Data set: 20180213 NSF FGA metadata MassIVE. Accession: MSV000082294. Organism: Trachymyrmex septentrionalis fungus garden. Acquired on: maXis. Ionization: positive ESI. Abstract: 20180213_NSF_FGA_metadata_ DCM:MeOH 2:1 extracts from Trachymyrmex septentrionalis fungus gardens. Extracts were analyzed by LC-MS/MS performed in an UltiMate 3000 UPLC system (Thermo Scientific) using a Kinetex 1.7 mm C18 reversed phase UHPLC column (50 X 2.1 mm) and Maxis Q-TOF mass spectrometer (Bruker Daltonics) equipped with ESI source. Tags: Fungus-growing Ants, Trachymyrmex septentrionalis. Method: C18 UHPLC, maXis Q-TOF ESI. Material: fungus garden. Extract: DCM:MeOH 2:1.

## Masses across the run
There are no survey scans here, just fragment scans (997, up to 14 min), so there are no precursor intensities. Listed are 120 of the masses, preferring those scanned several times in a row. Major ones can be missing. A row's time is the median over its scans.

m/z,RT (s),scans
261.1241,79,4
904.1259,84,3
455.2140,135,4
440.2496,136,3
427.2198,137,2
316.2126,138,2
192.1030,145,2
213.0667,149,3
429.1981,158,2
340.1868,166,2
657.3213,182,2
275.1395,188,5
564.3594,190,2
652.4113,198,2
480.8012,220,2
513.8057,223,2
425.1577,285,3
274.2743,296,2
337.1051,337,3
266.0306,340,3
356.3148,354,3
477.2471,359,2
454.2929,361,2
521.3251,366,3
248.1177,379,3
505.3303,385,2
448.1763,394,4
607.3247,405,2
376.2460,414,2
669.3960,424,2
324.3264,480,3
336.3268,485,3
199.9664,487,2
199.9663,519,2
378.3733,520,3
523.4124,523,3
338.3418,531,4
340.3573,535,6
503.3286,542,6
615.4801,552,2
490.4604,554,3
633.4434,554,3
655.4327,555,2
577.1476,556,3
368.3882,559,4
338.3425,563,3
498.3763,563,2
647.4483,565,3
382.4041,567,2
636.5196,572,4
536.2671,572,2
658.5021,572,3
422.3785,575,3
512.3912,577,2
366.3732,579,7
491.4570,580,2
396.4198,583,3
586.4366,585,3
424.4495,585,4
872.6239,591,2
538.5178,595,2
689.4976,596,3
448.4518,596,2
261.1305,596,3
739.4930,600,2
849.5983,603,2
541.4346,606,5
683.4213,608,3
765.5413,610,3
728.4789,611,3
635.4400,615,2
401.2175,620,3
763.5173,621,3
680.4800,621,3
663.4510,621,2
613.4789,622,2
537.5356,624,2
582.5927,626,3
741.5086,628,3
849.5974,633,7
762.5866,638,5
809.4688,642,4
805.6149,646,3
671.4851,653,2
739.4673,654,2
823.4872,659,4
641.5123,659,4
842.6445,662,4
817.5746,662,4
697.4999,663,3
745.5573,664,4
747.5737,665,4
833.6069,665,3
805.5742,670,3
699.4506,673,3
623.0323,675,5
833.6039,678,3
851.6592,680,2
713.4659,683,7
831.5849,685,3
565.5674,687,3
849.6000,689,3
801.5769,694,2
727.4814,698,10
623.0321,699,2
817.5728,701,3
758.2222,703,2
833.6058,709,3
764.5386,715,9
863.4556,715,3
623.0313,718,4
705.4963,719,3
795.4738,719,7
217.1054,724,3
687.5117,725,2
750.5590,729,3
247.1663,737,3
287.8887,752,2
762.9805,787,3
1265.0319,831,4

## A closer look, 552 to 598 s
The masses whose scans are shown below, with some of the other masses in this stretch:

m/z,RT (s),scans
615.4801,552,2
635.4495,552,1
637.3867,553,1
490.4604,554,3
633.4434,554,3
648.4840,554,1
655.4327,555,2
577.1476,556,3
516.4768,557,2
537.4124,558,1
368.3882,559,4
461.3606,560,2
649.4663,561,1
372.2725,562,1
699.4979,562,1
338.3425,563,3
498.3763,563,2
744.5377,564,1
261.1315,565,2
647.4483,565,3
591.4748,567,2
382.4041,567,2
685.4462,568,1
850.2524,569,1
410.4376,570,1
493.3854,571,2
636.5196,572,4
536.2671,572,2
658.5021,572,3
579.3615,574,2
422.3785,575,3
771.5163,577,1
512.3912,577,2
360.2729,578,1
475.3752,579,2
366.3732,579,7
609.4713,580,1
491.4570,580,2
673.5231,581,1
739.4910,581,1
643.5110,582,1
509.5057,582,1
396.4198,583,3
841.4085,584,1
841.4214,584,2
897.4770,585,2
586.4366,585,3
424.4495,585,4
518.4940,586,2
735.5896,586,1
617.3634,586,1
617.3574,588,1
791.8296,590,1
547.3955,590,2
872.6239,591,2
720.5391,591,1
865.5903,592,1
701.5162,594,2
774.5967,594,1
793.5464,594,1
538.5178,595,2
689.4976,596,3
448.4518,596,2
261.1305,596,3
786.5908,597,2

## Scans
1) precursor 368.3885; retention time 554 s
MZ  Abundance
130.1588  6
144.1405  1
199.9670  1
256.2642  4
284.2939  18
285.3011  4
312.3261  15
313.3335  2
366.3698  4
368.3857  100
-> C24H50NO+; most likely C24H49NO as [M+H]+. No structure assigned.
Peak assignments:
- 130.1588 C8H20N+
- 256.2642 C16H34NO+ loss of C8H16
- 284.2939 C18H38NO+ loss of C6H12
- 312.3261 C20H42NO+ loss of C4H8
- 368.3857 precursor

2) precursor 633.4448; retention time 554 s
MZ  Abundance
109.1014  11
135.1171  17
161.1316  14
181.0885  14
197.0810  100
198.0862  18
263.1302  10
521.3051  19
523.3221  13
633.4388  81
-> Small ions: 135.1171 C10H15+, 109.1014 C8H13+. No confident formula. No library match.

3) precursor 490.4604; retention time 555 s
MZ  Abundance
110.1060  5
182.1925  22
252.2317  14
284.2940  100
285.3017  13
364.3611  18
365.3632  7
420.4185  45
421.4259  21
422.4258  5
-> Candidate ion formulas, none certain: C32H60NO2+ 0.68. Assuming C32H60NO2+: fragments: 420.4185 C28H54NO+, 284.2940 C18H38NO+, 252.2317 C16H30NO+. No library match.

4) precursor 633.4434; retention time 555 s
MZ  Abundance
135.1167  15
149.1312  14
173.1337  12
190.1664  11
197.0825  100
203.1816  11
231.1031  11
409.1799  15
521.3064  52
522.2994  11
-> Small ions: 135.1167 C10H15+. No confident formula. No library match.

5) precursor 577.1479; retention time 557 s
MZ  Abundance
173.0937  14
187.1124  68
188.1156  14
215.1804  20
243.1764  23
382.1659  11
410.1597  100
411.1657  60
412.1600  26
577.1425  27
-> No confident formula. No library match.

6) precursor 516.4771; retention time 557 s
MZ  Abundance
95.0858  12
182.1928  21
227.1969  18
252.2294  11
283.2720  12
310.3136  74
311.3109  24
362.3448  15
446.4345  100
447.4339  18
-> Small ions: 95.0858 C7H11+. No confident formula. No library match.

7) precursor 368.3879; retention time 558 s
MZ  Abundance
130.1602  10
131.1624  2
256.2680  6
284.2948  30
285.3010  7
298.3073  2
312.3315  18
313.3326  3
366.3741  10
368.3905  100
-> Ion formula probably C24H50NO+. A better scan would help confirm this.

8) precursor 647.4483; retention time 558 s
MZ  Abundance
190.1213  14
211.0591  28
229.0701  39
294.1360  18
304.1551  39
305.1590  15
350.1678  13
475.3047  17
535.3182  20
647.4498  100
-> C36H64NaO8+; most likely C36H64O8 as [M+Na]+. No structure assigned. A better scan would help confirm this.
Peak assignments:
- 211.0591 C10H11O5+
- 229.0701 C10H13O6+
- 475.3047 C26H44NaO6+ loss of C10H20O2
- 647.4498 precursor

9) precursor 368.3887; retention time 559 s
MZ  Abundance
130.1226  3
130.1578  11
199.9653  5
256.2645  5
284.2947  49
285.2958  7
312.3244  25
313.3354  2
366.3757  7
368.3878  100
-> C24H50NO+; most likely C24H49NO as [M+H]+. No structure assigned.
Peak assignments:
- 130.1226 C7H16NO+
- 130.1578 C8H20N+
- 256.2645 C16H34NO+ loss of C8H16
- 284.2947 C18H38NO+ loss of C6H12
- 312.3244 C20H42NO+ loss of C4H8
- 368.3878 precursor

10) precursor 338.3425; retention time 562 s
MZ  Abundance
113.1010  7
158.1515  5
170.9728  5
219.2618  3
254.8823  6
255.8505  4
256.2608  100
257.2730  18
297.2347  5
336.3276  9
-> [M+H]+ of C22H43NO; probably N-cyclohexylhexadecanamide, CCCCCCCCCCCCCCCC(=O)NC1CCCCC1 or a near isomer. A better scan would help confirm this.
Peak assignments:
- 256.2608 C16H34NO+ loss of C6H10

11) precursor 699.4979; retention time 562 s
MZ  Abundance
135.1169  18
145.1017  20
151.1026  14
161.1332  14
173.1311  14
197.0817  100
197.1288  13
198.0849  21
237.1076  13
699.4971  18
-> Small ions: 161.1332 C12H17+, 145.1017 C11H13+, 135.1169 C10H15+. No confident formula. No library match.

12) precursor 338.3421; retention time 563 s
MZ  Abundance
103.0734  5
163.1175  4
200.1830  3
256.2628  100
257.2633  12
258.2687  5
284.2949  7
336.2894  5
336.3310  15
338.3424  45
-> [M+H]+ of C22H43NO; a weak lead is N-cyclohexylhexadecanamide, CCCCCCCCCCCCCCCC(=O)NC1CCCCC1 or something close to it. A better scan would help confirm this.
Peak assignments:
- 256.2628 C16H34NO+ loss of C6H10
- 284.2949 C18H38NO+ loss of C4H6
- 338.3424 precursor

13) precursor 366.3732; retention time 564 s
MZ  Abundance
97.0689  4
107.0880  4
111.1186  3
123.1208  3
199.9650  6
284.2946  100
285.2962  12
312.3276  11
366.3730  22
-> [M+H]+ of C24H47NO; probably N-cyclohexyloctadecanamide, CCCCCCCCCCCCCCCCCC(=O)NC1CCCCC1 or a near isomer. A better scan would help confirm this.
Peak assignments:
- 284.2946 C18H38NO+ loss of C6H10
- 312.3276 C20H42NO+ loss of C4H6
- 366.3730 precursor

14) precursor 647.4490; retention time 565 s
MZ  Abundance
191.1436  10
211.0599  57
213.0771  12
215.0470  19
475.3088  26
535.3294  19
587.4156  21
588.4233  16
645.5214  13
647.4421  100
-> Ion formula probably C36H64NaO8+. A better scan would help confirm this.

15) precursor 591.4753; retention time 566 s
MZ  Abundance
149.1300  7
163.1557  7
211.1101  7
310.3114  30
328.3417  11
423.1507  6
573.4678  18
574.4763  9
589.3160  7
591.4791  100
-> Neutral losses: H2O to 573.4678. Small ions: 163.1557 C6H19N4O+. No confident formula. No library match.

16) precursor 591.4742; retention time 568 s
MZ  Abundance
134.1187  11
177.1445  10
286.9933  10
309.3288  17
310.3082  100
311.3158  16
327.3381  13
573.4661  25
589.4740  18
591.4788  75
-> Neutral losses: H2O to 573.4661. Candidate ion formulas, none certain: C35H63N2O5+ 0.65. If right, neutral C35H62N2O5, [M+H]+. Assuming C35H63N2O5+: fragment formulas: 573.4661 C35H61N2O4+, 327.3381 C20H43N2O+, 310.3082 C20H40NO+. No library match.

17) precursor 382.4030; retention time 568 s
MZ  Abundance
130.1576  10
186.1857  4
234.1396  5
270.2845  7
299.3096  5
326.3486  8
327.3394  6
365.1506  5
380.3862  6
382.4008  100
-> Ion formula C25H52NO+; adduct and structure open. A better scan would help confirm this.

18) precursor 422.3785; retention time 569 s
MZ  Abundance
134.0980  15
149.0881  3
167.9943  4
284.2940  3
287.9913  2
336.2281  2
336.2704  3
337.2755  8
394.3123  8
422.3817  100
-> No confident formula. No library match.

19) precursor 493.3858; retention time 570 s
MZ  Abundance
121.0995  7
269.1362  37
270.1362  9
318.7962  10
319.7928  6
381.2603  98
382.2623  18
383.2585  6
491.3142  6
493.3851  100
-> C28H54NaO5+; most likely C28H54O5 as [M+Na]+. No structure assigned. A better scan would help confirm this.
Peak assignments:
- 381.2603 C20H38NaO5+ loss of C8H16
- 493.3851 precursor
Structure candidates for C28H54O5 [M+Na]+, most likely first:
- 2-ethylhexyl 6-[6-(2-ethylhexoxy)-6-oxohexoxy]hexanoate, CCCCC(CC)COC(=O)CCCCCOCCCCCC(=O)OCC(CC)CCCC (17%)
- not listed (83%)

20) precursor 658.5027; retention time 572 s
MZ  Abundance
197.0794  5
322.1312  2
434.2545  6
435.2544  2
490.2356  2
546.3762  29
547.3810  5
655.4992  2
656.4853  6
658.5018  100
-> Candidate ion formulas, none certain: C40H68NO6+ 0.50. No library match.

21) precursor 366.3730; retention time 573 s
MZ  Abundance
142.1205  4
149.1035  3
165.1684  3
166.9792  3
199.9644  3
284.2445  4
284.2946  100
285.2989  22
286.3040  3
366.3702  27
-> [M+H]+ of C24H47NO; a weak lead is N-cyclohexyloctadecanamide, CCCCCCCCCCCCCCCCCC(=O)NC1CCCCC1 or something close to it. A better scan would help confirm this.
Peak assignments:
- 284.2946 C18H38NO+ loss of C6H10
- 366.3702 precursor

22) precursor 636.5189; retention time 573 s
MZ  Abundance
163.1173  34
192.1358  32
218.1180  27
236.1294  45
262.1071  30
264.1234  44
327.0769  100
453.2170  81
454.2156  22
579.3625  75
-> Ion formula probably C38H70NO6+.

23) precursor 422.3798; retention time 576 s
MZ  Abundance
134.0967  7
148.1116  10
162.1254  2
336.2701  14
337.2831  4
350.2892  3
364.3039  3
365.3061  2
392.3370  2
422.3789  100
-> Ion formula probably C30H48N+. A better scan would help confirm this.
Peak assignments:
- 134.0967 C9H12N+
- 148.1116 C10H14N+
- 336.2701 C24H34N+ loss of C6H14
- 422.3789 precursor

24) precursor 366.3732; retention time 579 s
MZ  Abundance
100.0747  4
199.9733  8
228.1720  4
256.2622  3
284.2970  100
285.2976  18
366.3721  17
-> Ion formula C24H48NO+; adduct and structure open. A better scan would help confirm this.

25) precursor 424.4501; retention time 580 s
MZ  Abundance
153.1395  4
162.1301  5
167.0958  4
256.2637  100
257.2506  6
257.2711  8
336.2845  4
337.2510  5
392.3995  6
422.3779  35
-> C28H58NO+; most likely C28H57NO as [M+H]+. No structure assigned.
Peak assignments:
- 256.2637 C16H34NO+ loss of C12H24
Structure candidates for C28H57NO [M+H]+, most likely first:
- N-dodecylhexadecanamide, CCCCCCCCCCCCCCCC(=O)NCCCCCCCCCCCC (20%)
- not listed (80%)

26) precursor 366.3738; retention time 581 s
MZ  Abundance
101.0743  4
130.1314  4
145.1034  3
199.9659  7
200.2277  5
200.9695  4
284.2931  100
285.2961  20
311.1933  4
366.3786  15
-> [M+H]+ of C24H47NO; probably N-cyclohexyloctadecanamide, CCCCCCCCCCCCCCCCCC(=O)NC1CCCCC1 or a near isomer. A better scan would help confirm this.
Peak assignments:
- 284.2931 C18H38NO+ loss of C6H10

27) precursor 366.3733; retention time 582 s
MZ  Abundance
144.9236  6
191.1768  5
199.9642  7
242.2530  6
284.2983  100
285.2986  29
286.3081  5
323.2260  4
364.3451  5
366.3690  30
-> Ion formula probably C24H48NO+. A better scan would help confirm this. Some main peaks are unassigned, so the spectrum may be mixed.

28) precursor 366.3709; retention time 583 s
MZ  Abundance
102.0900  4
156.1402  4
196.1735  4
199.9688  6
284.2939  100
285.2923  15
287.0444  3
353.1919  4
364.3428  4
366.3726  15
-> Ion formula probably C24H48NO+. A better scan would help confirm this.
Peak assignments:
- 284.2939 C18H38NO+ loss of C6H10
- 366.3726 precursor

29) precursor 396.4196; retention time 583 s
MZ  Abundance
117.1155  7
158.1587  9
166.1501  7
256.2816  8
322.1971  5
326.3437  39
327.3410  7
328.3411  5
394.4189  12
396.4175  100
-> [M+H]+ of C26H53NO; probably amylamine-C21:0, CCCCCCCCCCCCCCCCCCCCC(=O)NCCCCC or a near isomer.

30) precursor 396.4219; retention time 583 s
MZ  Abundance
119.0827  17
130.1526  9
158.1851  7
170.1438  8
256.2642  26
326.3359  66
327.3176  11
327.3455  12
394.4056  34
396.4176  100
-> Ion formula probably C26H54NO+. A better scan would help confirm this.

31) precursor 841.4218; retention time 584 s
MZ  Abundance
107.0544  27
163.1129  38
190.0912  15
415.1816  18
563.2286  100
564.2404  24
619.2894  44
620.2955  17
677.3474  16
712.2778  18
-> Tentatively CC(C)(C)c1cc(CCC(=O)OCC(COC(=O)CCc2ccc(O)cc2)(COC(=O)CCc2ccc(O)cc2)COC(=O)CCc2ccc(O)cc2)cc(C(C)(C)C)c1O (C49H60O12, [M+H]+). Likely class: Carboxylic acids and derivatives. A better scan would help confirm this.
Peak assignments:
- 415.1816 C16H31O12+
- 563.2286 C32H35O9+
- 619.2894 C36H43O9+
Structure candidates for C49H60O12 [M+H]+, most likely first:
- CC(C)(C)c1cc(CCC(=O)OCC(COC(=O)CCc2ccc(O)cc2)(COC(=O)CCc2ccc(O)cc2)COC(=O)CCc2ccc(O)cc2)cc(C(C)(C)C)c1O (55%)
- not listed (45%)

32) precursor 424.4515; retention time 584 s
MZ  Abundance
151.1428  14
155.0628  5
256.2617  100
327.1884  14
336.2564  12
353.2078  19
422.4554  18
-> Ion formula probably C28H58NO+.
Peak assignments:
- 256.2617 C16H34NO+ loss of C12H24
Structure candidates for C28H57NO [M+H]+, most likely first:
- N-dodecylhexadecanamide, CCCCCCCCCCCCCCCC(=O)NCCCCCCCCCCCC (42%)
- not listed (58%)

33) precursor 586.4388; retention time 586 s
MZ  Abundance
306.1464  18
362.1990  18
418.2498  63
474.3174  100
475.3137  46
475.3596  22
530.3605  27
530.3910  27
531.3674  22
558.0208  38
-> Ion formula probably C36H61NO3P+. A better scan would help confirm this.

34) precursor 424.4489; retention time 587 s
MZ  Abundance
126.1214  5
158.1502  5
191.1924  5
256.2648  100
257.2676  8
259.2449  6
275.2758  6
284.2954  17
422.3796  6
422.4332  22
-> [M+H]+ of C28H57NO; probably N-dodecylhexadecanamide, CCCCCCCCCCCCCCCC(=O)NCCCCCCCCCCCC or a near isomer.
Peak assignments:
- 256.2648 C16H34NO+ loss of C12H24
- 284.2954 C18H38NO+ loss of C10H20

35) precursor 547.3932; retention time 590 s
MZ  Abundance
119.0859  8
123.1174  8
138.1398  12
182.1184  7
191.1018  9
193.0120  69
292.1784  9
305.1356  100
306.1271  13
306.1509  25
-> C33H55O6+; most likely C33H54O6 as [M+H]+. No structure assigned. A better scan would help confirm this.
Peak assignments:
- 119.0859 C9H11+
- 123.1174 C9H15+
- 193.0120 C9H5O5+
- 305.1356 C17H21O5+
Structure candidates for C33H54O6 [M+H]+, most likely first:
- trioctyl benzene-1,2,4-tricarboxylate, CCCCCCCCOC(=O)c1ccc(C(=O)OCCCCCCCC)c(C(=O)OCCCCCCCC)c1 (28%)
- Tris(2-ethylhexyl)trimellitate, CCCCC(CC)COC(=O)c1ccc(C(=O)OCC(CC)CCCC)c(C(=O)OCC(CC)CCCC)c1 (21%)
- CCCCCC(C)COC(=O)c1ccc(C(=O)OCCC(C)CCCC)c(C(=O)OCCCCC(C)CC)c1 (3%)
- not listed (48%)

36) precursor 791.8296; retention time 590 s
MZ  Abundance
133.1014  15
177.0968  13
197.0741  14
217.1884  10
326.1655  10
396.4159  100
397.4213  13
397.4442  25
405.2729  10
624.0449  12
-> Ion formula probably C52H107N2O2+. Another ion of the same compound would help confirm this.
Peak assignments:
- 133.1014 C10H13+
- 396.4159 C26H54NO+

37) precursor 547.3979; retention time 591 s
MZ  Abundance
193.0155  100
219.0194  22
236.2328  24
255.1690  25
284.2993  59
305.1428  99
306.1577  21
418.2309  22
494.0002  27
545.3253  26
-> Ion formula C33H55O6+; adduct and structure open. A better scan would help confirm this. Some main peaks are unassigned, so the spectrum may be mixed.

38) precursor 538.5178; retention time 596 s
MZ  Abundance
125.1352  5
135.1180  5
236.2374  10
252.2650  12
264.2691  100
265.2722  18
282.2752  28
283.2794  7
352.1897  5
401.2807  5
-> A weak lead: Cer 34:1;O2, C34H67NO3, [M+H]+. A better scan would help confirm this.
Peak assignments:
- 236.2374 C16H30N+
- 264.2691 C18H34N+

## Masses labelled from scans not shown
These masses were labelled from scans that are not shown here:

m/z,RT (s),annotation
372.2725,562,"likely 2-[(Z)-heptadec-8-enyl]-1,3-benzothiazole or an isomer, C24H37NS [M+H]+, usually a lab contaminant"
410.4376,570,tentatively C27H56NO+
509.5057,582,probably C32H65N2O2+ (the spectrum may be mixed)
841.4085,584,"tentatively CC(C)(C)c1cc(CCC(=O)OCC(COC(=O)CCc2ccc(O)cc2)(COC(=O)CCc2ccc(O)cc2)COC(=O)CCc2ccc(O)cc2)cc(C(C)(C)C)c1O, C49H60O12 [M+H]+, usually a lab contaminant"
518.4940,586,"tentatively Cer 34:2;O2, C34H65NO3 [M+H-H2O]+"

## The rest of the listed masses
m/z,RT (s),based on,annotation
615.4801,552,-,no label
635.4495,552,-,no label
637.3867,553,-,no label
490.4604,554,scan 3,no label
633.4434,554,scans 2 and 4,no label
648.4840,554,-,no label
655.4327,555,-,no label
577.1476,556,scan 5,no label
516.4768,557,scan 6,no label
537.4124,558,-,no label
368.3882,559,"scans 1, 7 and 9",probably C24H49NO [M+H]+
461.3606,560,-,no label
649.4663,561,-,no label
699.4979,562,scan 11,no label
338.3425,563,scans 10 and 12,"likely N-cyclohexylhexadecanamide or an isomer, C22H43NO [M+H]+, usually a lab contaminant"
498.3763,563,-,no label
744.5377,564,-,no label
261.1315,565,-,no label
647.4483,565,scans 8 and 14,probably C36H64O8 [M+Na]+
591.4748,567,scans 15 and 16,no label
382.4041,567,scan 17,probably C25H52NO+
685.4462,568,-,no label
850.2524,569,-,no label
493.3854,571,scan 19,probably C28H54O5 [M+Na]+
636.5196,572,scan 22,tentatively C38H70NO6+
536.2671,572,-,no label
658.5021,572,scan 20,no label
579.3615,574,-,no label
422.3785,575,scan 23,tentatively C30H48N+
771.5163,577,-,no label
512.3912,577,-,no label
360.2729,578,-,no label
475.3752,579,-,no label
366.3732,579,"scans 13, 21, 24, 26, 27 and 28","likely N-cyclohexyloctadecanamide or an isomer, C24H47NO [M+H]+, usually a lab contaminant"
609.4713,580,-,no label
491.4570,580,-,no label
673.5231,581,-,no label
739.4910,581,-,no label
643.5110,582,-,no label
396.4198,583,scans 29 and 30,"likely amylamine-C21:0 or an isomer, C26H53NO [M+H]+"
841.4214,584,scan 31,"tentatively CC(C)(C)c1cc(CCC(=O)OCC(COC(=O)CCc2ccc(O)cc2)(COC(=O)CCc2ccc(O)cc2)COC(=O)CCc2ccc(O)cc2)cc(C(C)(C)C)c1O, C49H60O12 [M+H]+, usually a lab contaminant"
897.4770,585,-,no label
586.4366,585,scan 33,tentatively C36H61NO3P+
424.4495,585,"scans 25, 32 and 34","likely N-dodecylhexadecanamide or an isomer, C28H57NO [M+H]+, usually a lab contaminant"
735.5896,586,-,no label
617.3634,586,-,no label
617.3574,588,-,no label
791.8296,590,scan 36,tentatively C52H107N2O2+
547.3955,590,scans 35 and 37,probably C33H54O6 [M+H]+
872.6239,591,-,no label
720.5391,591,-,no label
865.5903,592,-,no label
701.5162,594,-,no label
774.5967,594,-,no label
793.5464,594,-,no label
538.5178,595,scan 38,"tentatively Cer 34:1;O2, C34H67NO3 [M+H]+"
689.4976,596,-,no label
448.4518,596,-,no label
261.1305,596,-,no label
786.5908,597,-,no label